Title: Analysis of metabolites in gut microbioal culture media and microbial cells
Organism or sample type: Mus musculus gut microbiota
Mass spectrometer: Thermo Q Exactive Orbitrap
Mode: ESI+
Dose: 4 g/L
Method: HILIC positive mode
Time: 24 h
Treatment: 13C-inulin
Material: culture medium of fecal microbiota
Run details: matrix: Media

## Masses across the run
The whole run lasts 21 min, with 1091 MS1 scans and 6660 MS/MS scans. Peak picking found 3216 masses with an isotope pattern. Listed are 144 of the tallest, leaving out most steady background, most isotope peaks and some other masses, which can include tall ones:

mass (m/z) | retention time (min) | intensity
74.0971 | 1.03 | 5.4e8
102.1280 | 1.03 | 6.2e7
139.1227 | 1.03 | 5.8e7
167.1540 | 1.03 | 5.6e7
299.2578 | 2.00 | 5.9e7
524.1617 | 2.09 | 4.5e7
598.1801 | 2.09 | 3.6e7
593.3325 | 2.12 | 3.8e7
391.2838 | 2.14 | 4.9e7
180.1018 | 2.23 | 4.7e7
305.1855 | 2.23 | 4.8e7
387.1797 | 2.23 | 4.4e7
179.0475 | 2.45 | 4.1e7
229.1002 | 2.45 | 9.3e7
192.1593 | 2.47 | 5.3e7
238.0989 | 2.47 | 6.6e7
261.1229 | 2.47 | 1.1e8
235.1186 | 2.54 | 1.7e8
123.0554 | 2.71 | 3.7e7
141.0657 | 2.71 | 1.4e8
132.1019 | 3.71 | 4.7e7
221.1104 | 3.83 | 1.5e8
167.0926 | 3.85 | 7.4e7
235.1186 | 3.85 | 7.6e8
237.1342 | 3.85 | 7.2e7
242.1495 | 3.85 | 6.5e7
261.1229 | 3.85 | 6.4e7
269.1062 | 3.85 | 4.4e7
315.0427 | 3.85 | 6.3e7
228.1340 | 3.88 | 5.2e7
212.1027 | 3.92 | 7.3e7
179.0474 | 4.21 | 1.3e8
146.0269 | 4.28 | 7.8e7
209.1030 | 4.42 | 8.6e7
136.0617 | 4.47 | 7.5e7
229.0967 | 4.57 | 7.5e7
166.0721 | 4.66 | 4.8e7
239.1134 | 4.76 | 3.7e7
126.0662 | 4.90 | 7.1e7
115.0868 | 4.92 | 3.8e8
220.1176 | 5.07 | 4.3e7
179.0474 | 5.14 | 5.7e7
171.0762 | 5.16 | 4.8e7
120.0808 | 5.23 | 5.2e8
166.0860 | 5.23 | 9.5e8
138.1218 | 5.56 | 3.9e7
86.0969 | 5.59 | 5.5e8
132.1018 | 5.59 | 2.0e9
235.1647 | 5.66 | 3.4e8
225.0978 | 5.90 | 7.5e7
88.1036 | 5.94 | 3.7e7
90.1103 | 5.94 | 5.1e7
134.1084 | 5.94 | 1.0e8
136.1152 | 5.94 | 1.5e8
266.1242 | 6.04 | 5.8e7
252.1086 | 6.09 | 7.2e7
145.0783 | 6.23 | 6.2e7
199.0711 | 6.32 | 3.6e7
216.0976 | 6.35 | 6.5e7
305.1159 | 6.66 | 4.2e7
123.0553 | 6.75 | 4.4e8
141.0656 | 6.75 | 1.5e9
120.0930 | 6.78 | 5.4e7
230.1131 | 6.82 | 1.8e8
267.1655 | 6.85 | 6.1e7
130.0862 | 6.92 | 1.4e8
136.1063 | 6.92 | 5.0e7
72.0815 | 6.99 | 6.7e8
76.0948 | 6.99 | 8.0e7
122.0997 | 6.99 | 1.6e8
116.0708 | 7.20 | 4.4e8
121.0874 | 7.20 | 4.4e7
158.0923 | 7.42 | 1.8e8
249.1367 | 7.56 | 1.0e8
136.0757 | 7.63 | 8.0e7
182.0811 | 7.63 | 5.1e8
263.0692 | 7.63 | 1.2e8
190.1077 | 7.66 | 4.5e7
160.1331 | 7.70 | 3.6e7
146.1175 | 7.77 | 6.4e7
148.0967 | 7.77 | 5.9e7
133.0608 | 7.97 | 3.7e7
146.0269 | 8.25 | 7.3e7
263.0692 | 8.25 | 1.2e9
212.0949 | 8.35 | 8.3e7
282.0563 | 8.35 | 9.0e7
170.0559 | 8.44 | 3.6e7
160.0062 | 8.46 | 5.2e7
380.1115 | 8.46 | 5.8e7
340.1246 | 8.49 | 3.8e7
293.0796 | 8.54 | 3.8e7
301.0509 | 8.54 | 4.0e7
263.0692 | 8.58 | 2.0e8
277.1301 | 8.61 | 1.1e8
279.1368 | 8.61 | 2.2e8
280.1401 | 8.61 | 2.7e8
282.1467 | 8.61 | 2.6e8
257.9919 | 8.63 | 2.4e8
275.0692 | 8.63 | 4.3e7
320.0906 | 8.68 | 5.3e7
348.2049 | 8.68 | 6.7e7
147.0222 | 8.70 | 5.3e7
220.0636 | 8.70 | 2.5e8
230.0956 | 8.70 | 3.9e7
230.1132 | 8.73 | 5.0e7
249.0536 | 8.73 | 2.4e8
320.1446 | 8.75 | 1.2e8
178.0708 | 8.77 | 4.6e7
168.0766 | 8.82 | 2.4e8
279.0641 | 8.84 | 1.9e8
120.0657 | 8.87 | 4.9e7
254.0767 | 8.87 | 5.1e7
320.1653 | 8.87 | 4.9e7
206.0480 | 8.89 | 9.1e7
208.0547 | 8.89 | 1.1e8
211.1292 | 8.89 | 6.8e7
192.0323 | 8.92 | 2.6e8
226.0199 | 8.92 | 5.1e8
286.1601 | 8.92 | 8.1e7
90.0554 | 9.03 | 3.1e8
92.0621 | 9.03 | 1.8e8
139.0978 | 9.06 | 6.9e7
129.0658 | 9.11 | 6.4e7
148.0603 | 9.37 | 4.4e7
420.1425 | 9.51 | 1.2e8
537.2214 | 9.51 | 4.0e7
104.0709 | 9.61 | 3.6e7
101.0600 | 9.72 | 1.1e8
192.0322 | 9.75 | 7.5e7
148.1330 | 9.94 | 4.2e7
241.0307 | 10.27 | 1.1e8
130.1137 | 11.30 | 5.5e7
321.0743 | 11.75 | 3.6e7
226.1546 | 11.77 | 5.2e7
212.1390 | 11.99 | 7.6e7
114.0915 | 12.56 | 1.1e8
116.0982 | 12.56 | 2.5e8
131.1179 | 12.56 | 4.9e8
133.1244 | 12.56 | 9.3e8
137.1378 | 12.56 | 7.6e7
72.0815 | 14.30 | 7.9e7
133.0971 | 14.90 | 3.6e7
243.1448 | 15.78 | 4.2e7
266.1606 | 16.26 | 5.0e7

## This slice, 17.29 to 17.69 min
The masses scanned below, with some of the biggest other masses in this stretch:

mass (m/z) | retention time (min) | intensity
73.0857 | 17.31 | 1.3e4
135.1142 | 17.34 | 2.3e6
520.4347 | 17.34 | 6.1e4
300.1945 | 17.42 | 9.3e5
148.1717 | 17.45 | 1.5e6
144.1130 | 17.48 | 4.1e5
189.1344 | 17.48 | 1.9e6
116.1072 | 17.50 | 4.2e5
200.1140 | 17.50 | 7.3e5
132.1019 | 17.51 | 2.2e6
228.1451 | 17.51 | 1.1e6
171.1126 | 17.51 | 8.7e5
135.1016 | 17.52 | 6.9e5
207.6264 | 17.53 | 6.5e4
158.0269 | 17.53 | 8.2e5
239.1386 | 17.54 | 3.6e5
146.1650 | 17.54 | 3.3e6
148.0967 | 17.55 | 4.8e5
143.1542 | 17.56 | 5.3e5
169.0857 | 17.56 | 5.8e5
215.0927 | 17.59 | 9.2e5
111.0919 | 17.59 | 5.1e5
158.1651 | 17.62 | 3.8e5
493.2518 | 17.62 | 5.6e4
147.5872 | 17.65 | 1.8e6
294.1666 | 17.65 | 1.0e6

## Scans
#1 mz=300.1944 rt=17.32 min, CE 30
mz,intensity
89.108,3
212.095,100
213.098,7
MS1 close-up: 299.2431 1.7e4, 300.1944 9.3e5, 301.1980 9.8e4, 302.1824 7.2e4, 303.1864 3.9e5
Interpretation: Formula: undetermined. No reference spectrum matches.

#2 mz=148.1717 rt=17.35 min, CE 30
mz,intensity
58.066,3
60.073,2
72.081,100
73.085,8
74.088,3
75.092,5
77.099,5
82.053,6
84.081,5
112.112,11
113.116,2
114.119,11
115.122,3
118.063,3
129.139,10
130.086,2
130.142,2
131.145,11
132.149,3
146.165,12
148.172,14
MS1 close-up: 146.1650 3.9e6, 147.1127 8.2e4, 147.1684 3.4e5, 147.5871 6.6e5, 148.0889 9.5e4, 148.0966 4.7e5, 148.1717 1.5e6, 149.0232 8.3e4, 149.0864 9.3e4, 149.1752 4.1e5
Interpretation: [M+H]+ of C7H19N3, probably spermidine, NCCCCNCCCN. Class: Organonitrogen compounds. The selected precursor is its M+2 isotope peak.

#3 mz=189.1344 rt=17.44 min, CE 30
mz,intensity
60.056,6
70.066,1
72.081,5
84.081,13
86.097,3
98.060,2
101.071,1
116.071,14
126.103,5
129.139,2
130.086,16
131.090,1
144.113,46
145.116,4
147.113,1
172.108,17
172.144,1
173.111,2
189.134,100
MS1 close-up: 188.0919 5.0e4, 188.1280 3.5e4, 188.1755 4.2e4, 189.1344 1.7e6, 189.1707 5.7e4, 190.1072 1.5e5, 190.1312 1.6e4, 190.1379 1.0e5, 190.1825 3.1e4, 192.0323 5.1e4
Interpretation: Likely formula C7H16N4O2 ([M+H]+, ion C7H17N4O2+). Class: Carboxylic acids and derivatives.
Peak assignments: 72.081 C4H10N+; 84.081 C5H10N+; 86.097 C5H12N+; 98.060 C5H8NO+; 116.071 C5H10NO2+; 126.103 C6H12N3+; 130.086 C6H12NO2+; 144.113 C6H14N3O+; 172.108 C7H14N3O2+; 189.134 precursor
Chance of each structure for C7H16N4O2 [M+H]+: Homoarginine, N=C(N)NCCCCC(N)C(=O)O (19%); 3-methyl arginine, CC(CCN=C(N)N)C(N)C(=O)O (5%); 5-(diaminomethylideneamino)-2-(methylamino)pentanoic acid, CNC(CCCN=C(N)N)C(=O)O (4%); something else (72%)

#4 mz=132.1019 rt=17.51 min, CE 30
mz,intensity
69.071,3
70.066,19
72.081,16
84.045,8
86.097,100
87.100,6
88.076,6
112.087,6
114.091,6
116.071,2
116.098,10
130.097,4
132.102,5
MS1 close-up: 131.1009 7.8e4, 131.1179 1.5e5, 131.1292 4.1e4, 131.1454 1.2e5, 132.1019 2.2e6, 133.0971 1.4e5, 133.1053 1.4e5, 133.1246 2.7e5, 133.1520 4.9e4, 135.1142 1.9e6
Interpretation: The ion is C6H14NO2+. Class: Carboxylic acids and derivatives. May be an in-source fragment.
Peak assignments: 70.066 C4H8N+; 72.081 C4H10N+; 84.045 C4H6NO+; 86.097 C5H12N+; 88.076 C4H10NO+; 114.091 C6H12NO+; 132.102 precursor

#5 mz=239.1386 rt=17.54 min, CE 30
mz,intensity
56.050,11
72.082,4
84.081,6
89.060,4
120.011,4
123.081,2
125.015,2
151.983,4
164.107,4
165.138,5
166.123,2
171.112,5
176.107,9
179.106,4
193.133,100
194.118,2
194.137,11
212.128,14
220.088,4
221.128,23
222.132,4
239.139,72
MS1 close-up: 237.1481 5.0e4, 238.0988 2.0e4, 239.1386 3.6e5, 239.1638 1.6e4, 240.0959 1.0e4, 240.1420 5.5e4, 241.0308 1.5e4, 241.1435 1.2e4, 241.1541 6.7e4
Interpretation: The ion is C12H19N2O3+.
Peak assignments: 56.050 C3H6N+; 84.081 C5H10N+; 164.107 C10H14NO+; 165.138 C10H17N2+; 171.112 C8H15N2O2+; 176.107 C11H14NO+; 193.133 C11H17N2O+; 212.128 C11H18NO3+; 221.128 C12H17N2O2+; 239.139 precursor

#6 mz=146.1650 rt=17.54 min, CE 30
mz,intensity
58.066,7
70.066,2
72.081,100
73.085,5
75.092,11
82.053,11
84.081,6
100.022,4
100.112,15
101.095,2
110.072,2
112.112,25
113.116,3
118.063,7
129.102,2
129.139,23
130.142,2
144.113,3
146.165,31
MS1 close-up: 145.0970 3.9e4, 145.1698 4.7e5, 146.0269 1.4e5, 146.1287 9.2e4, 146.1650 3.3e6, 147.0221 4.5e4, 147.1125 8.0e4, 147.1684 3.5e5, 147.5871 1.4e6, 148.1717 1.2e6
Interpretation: C7H19N3, seen as [M+H]+. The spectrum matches spermidine, N(CCCN)CCCCN (MSI level 2).
Peak assignments: 58.066 C3H8N+; 72.081 C4H10N+; 75.092 C3H11N2+; 129.139 C7H17N2+; 146.165 precursor

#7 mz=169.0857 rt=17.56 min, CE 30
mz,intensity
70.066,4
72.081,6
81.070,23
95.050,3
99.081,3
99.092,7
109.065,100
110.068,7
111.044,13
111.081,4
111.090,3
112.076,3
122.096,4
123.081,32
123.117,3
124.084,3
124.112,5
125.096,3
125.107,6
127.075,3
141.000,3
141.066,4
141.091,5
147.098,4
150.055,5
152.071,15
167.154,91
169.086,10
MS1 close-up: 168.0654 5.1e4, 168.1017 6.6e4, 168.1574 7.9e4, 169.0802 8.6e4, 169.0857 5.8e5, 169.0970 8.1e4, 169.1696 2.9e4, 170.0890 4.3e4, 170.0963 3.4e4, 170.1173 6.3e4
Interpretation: Likely formula C9H12O3 ([M+H]+, ion C9H13O3+).
Peak assignments: 81.070 C6H9+; 109.065 C7H9O+; 111.044 C6H7O2+; 111.081 C7H11O+; 123.081 C8H11O+; 141.091 C8H13O2+; 169.086 precursor

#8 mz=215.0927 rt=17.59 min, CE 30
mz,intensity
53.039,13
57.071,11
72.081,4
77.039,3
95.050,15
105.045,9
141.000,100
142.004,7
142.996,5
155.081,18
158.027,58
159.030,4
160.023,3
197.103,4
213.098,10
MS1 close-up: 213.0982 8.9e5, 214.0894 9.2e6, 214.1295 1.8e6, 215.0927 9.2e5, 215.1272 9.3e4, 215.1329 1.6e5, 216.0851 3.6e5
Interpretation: Precursor loses C6H10O5 to 53.039. Small ions: 105.045 C6H5N2+, 95.050 C6H7O+. Formula: undetermined. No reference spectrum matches.

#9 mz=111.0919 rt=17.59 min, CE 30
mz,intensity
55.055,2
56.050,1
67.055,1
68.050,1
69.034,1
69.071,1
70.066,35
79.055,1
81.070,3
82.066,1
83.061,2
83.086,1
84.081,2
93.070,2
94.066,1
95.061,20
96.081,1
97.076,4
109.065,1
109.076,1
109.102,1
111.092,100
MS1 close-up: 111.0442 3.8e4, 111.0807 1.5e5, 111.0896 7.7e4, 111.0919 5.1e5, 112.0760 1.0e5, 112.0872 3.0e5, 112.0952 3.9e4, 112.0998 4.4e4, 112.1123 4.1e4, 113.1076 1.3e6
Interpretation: The ion is C6H11N2+.
Peak assignments: 55.055 C4H7+; 70.066 C4H8N+; 83.061 C4H7N2+; 84.081 C5H10N+; 95.061 C5H7N2+; 97.076 C5H9N2+; 111.092 precursor

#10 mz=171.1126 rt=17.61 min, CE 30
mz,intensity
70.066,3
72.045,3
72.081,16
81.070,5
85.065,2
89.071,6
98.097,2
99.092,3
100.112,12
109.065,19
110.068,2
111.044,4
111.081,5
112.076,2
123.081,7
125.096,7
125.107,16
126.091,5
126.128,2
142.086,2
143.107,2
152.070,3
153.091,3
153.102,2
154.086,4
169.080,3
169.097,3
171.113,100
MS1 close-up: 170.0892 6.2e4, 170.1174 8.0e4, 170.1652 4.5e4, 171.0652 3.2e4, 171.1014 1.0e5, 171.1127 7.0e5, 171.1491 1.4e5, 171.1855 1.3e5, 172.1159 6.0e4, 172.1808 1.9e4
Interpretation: The ion is C8H15N2O2+.
Peak assignments: 70.066 C4H8N+; 72.045 C3H6NO+; 72.081 C4H10N+; 81.070 C6H9+; 85.065 C5H9O+; 89.071 C3H9N2O+; 98.097 C6H12N+; 99.092 C5H11N2+; 100.112 C6H14N+; 109.065 C7H9O+; 111.044 C6H7O2+; 111.081 C7H11O+; 112.076 C6H10NO+; 125.107 C7H13N2+; 126.091 C7H12NO+; 142.086 C7H12NO2+; 153.102 C8H13N2O+; 154.086 C8H12NO2+; 171.113 precursor

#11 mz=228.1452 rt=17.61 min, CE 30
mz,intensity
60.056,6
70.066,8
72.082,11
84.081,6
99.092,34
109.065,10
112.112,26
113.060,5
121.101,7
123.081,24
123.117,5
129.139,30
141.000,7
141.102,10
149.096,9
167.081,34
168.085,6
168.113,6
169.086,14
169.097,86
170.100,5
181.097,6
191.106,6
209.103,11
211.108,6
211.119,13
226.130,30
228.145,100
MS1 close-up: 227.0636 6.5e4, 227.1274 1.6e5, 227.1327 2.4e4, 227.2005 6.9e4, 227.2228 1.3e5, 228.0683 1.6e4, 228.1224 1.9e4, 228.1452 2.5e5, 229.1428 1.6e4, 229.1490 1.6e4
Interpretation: Likely formula C9H17N5O2 ([M+H]+, ion C9H18N5O2+).
Peak assignments: 70.066 C4H8N+; 72.082 C4H10N+; 84.081 C5H10N+; 99.092 C5H11N2+; 112.112 C7H14N+; 113.060 C6H9O2+; 129.139 C7H17N2+; 141.102 C7H13N2O+; 167.081 C8H11N2O2+; 168.113 C8H14N3O+; 169.097 C8H13N2O2+; 211.119 C9H15N4O2+; 228.145 precursor

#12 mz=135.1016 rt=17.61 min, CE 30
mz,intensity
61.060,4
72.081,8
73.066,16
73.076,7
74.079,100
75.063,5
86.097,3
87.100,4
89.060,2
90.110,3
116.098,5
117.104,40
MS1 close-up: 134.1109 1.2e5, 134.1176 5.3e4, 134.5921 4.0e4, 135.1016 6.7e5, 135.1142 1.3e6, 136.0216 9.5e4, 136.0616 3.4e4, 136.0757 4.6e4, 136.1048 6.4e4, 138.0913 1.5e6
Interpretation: Likely formula C6H14O3 ([M+H]+, ion C6H15O3+). Much of the strong signal is not assigned to this ion. The spectrum may be mixed.

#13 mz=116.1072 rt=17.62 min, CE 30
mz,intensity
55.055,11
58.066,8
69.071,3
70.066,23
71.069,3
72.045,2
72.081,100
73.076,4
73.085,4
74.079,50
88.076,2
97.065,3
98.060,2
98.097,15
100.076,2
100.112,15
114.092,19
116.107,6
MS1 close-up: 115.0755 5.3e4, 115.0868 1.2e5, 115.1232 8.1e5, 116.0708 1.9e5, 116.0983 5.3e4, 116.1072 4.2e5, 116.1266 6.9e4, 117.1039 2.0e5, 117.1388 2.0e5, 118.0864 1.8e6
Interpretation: The ion is C6H14NO+.
Peak assignments: 55.055 C4H7+; 58.066 C3H8N+; 70.066 C4H8N+; 72.081 C4H10N+; 98.097 C6H12N+; 116.107 precursor

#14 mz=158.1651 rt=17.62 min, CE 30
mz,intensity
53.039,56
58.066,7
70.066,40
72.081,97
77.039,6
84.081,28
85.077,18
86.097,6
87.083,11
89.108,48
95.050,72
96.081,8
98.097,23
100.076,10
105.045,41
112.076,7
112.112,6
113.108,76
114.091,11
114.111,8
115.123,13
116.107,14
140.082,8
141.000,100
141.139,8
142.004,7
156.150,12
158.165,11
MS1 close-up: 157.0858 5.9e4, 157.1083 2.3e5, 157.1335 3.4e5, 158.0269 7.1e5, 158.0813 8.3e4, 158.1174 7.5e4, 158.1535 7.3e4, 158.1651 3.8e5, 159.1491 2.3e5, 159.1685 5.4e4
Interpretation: The ion is C8H20N3+. The spectrum may be mixed.
Peak assignments: 53.039 C4H5+; 58.066 C3H8N+; 70.066 C4H8N+; 72.081 C4H10N+; 77.039 C6H5+; 84.081 C5H10N+; 85.077 C4H9N2+; 86.097 C5H12N+; 89.108 C4H13N2+; 98.097 C6H12N+; 112.112 C7H14N+; 113.108 C6H13N2+; 115.123 C6H15N2+; 141.139 C8H17N2+; 158.165 precursor

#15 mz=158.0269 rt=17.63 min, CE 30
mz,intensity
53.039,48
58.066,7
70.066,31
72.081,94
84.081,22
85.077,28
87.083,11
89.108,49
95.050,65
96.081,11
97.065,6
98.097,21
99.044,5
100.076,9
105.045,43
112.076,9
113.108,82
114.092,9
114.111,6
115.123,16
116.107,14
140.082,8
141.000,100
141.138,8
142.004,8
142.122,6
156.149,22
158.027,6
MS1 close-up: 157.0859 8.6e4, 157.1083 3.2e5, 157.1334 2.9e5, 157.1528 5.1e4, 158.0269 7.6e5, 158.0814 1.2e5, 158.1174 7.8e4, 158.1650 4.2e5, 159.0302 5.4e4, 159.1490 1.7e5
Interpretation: [M+H]+ of C6H7NO2S; best candidate, uncertain: Benzenesulfonamide, NS(=O)(=O)c1ccccc1. Much of the strong signal is not assigned to this ion. The spectrum may be mixed.

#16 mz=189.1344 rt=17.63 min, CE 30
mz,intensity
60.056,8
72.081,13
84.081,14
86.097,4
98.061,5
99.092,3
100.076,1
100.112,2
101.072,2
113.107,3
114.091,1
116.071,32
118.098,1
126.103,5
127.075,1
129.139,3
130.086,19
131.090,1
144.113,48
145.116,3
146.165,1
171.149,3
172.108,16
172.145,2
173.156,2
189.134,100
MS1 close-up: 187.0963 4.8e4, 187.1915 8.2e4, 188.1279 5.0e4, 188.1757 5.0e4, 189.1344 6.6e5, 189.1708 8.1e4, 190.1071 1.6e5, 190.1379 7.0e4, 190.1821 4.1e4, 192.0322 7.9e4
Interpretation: Likely formula C7H16N4O2 ([M+H]+, ion C7H17N4O2+). Class: Carboxylic acids and derivatives.
Peak assignments: 72.081 C4H10N+; 84.081 C5H10N+; 86.097 C5H12N+; 98.061 C5H8NO+; 99.092 C5H11N2+; 100.112 C6H14N+; 101.072 C4H9N2O+; 113.107 C6H13N2+; 116.071 C5H10NO2+; 126.103 C6H12N3+; 130.086 C6H12NO2+; 144.113 C6H14N3O+; 172.108 C7H14N3O2+; 189.134 precursor
Chance of each structure for C7H16N4O2 [M+H]+: Homoarginine, N=C(N)NCCCCC(N)C(=O)O (18%); 3-methyl arginine, CC(CCN=C(N)N)C(N)C(=O)O (5%); 5-(diaminomethylideneamino)-2-(methylamino)pentanoic acid, CNC(CCCN=C(N)N)C(=O)O (4%); something else (73%)

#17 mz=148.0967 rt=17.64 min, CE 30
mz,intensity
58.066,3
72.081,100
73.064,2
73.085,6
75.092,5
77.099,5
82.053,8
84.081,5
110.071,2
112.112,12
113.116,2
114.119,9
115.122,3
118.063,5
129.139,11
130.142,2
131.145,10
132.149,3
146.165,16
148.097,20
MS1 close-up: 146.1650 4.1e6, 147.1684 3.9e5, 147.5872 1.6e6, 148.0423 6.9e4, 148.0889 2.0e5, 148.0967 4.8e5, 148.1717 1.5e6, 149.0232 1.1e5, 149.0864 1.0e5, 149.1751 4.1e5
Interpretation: The ion is C6H14NO3+. Class: Carboxylic acids and derivatives.
Peak assignments: 72.081 C4H10N+; 84.081 C5H10N+; 148.097 precursor

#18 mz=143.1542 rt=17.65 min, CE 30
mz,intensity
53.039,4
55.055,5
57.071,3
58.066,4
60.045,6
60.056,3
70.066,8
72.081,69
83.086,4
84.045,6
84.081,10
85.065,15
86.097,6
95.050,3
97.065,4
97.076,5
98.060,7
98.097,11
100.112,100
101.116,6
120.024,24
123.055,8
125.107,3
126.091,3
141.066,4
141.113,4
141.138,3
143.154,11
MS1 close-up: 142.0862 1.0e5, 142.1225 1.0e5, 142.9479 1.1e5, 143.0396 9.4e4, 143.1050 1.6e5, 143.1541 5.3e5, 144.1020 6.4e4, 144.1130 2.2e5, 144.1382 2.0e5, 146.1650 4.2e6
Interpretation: The ion is C8H19N2+.
Peak assignments: 55.055 C4H7+; 58.066 C3H8N+; 70.066 C4H8N+; 72.081 C4H10N+; 83.086 C6H11+; 84.081 C5H10N+; 86.097 C5H12N+; 98.097 C6H12N+; 100.112 C6H14N+; 143.154 precursor

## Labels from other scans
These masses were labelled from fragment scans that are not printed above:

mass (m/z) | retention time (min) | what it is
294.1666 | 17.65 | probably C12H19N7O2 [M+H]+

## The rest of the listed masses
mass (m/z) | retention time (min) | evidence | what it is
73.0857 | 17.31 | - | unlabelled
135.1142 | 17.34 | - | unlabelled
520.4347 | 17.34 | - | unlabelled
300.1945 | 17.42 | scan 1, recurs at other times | unlabelled (perhaps background, or a peak's tail)
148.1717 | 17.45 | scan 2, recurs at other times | perhaps an isotope peak of C7H20N3+ (perhaps background, or a peak's tail)
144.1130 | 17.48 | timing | probably an in-source fragment of the molecule that gives 189.1344 (C7H16N4O2)
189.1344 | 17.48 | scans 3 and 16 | probably C7H16N4O2 [M+H]+
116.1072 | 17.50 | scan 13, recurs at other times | C6H14NO+ (perhaps background, or a peak's tail)
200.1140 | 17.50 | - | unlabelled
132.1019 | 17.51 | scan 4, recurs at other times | C6H14NO2+ (perhaps background, or a peak's tail)
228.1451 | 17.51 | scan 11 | probably C9H17N5O2 [M+H]+
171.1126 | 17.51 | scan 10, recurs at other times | C8H15N2O2+ (perhaps background, or a peak's tail)
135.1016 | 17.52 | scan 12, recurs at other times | probably C6H14O3 [M+H]+ (the spectrum may be mixed) (perhaps background, or a peak's tail)
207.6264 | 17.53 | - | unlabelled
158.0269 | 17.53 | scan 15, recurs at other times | tentatively Benzenesulfonamide, C6H7NO2S [M+H]+ (the spectrum may be mixed) (perhaps background, or a peak's tail)
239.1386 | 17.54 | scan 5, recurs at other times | C12H19N2O3+ (perhaps background, or a peak's tail)
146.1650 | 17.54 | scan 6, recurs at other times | putatively spermidine, C7H19N3 [M+H]+ (perhaps background, or a peak's tail)
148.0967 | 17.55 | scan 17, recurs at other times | C6H14NO3+ (perhaps background, or a peak's tail)
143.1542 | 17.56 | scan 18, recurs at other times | C8H19N2+ (perhaps background, or a peak's tail)
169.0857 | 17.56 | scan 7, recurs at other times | probably C9H12O3 [M+H]+ (perhaps background, or a peak's tail)
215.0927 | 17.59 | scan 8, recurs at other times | unlabelled (perhaps background, or a peak's tail)
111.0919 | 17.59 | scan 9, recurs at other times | C6H11N2+ (perhaps background, or a peak's tail)
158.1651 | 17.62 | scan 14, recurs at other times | C8H20N3+ (the spectrum may be mixed) (perhaps background, or a peak's tail)
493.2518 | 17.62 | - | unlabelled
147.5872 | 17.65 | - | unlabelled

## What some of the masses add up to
- At 17.48 min, 2 masses probably come from one molecule, C7H16N4O2: 189.1344 [M+H]+ and 144.1130 fragment.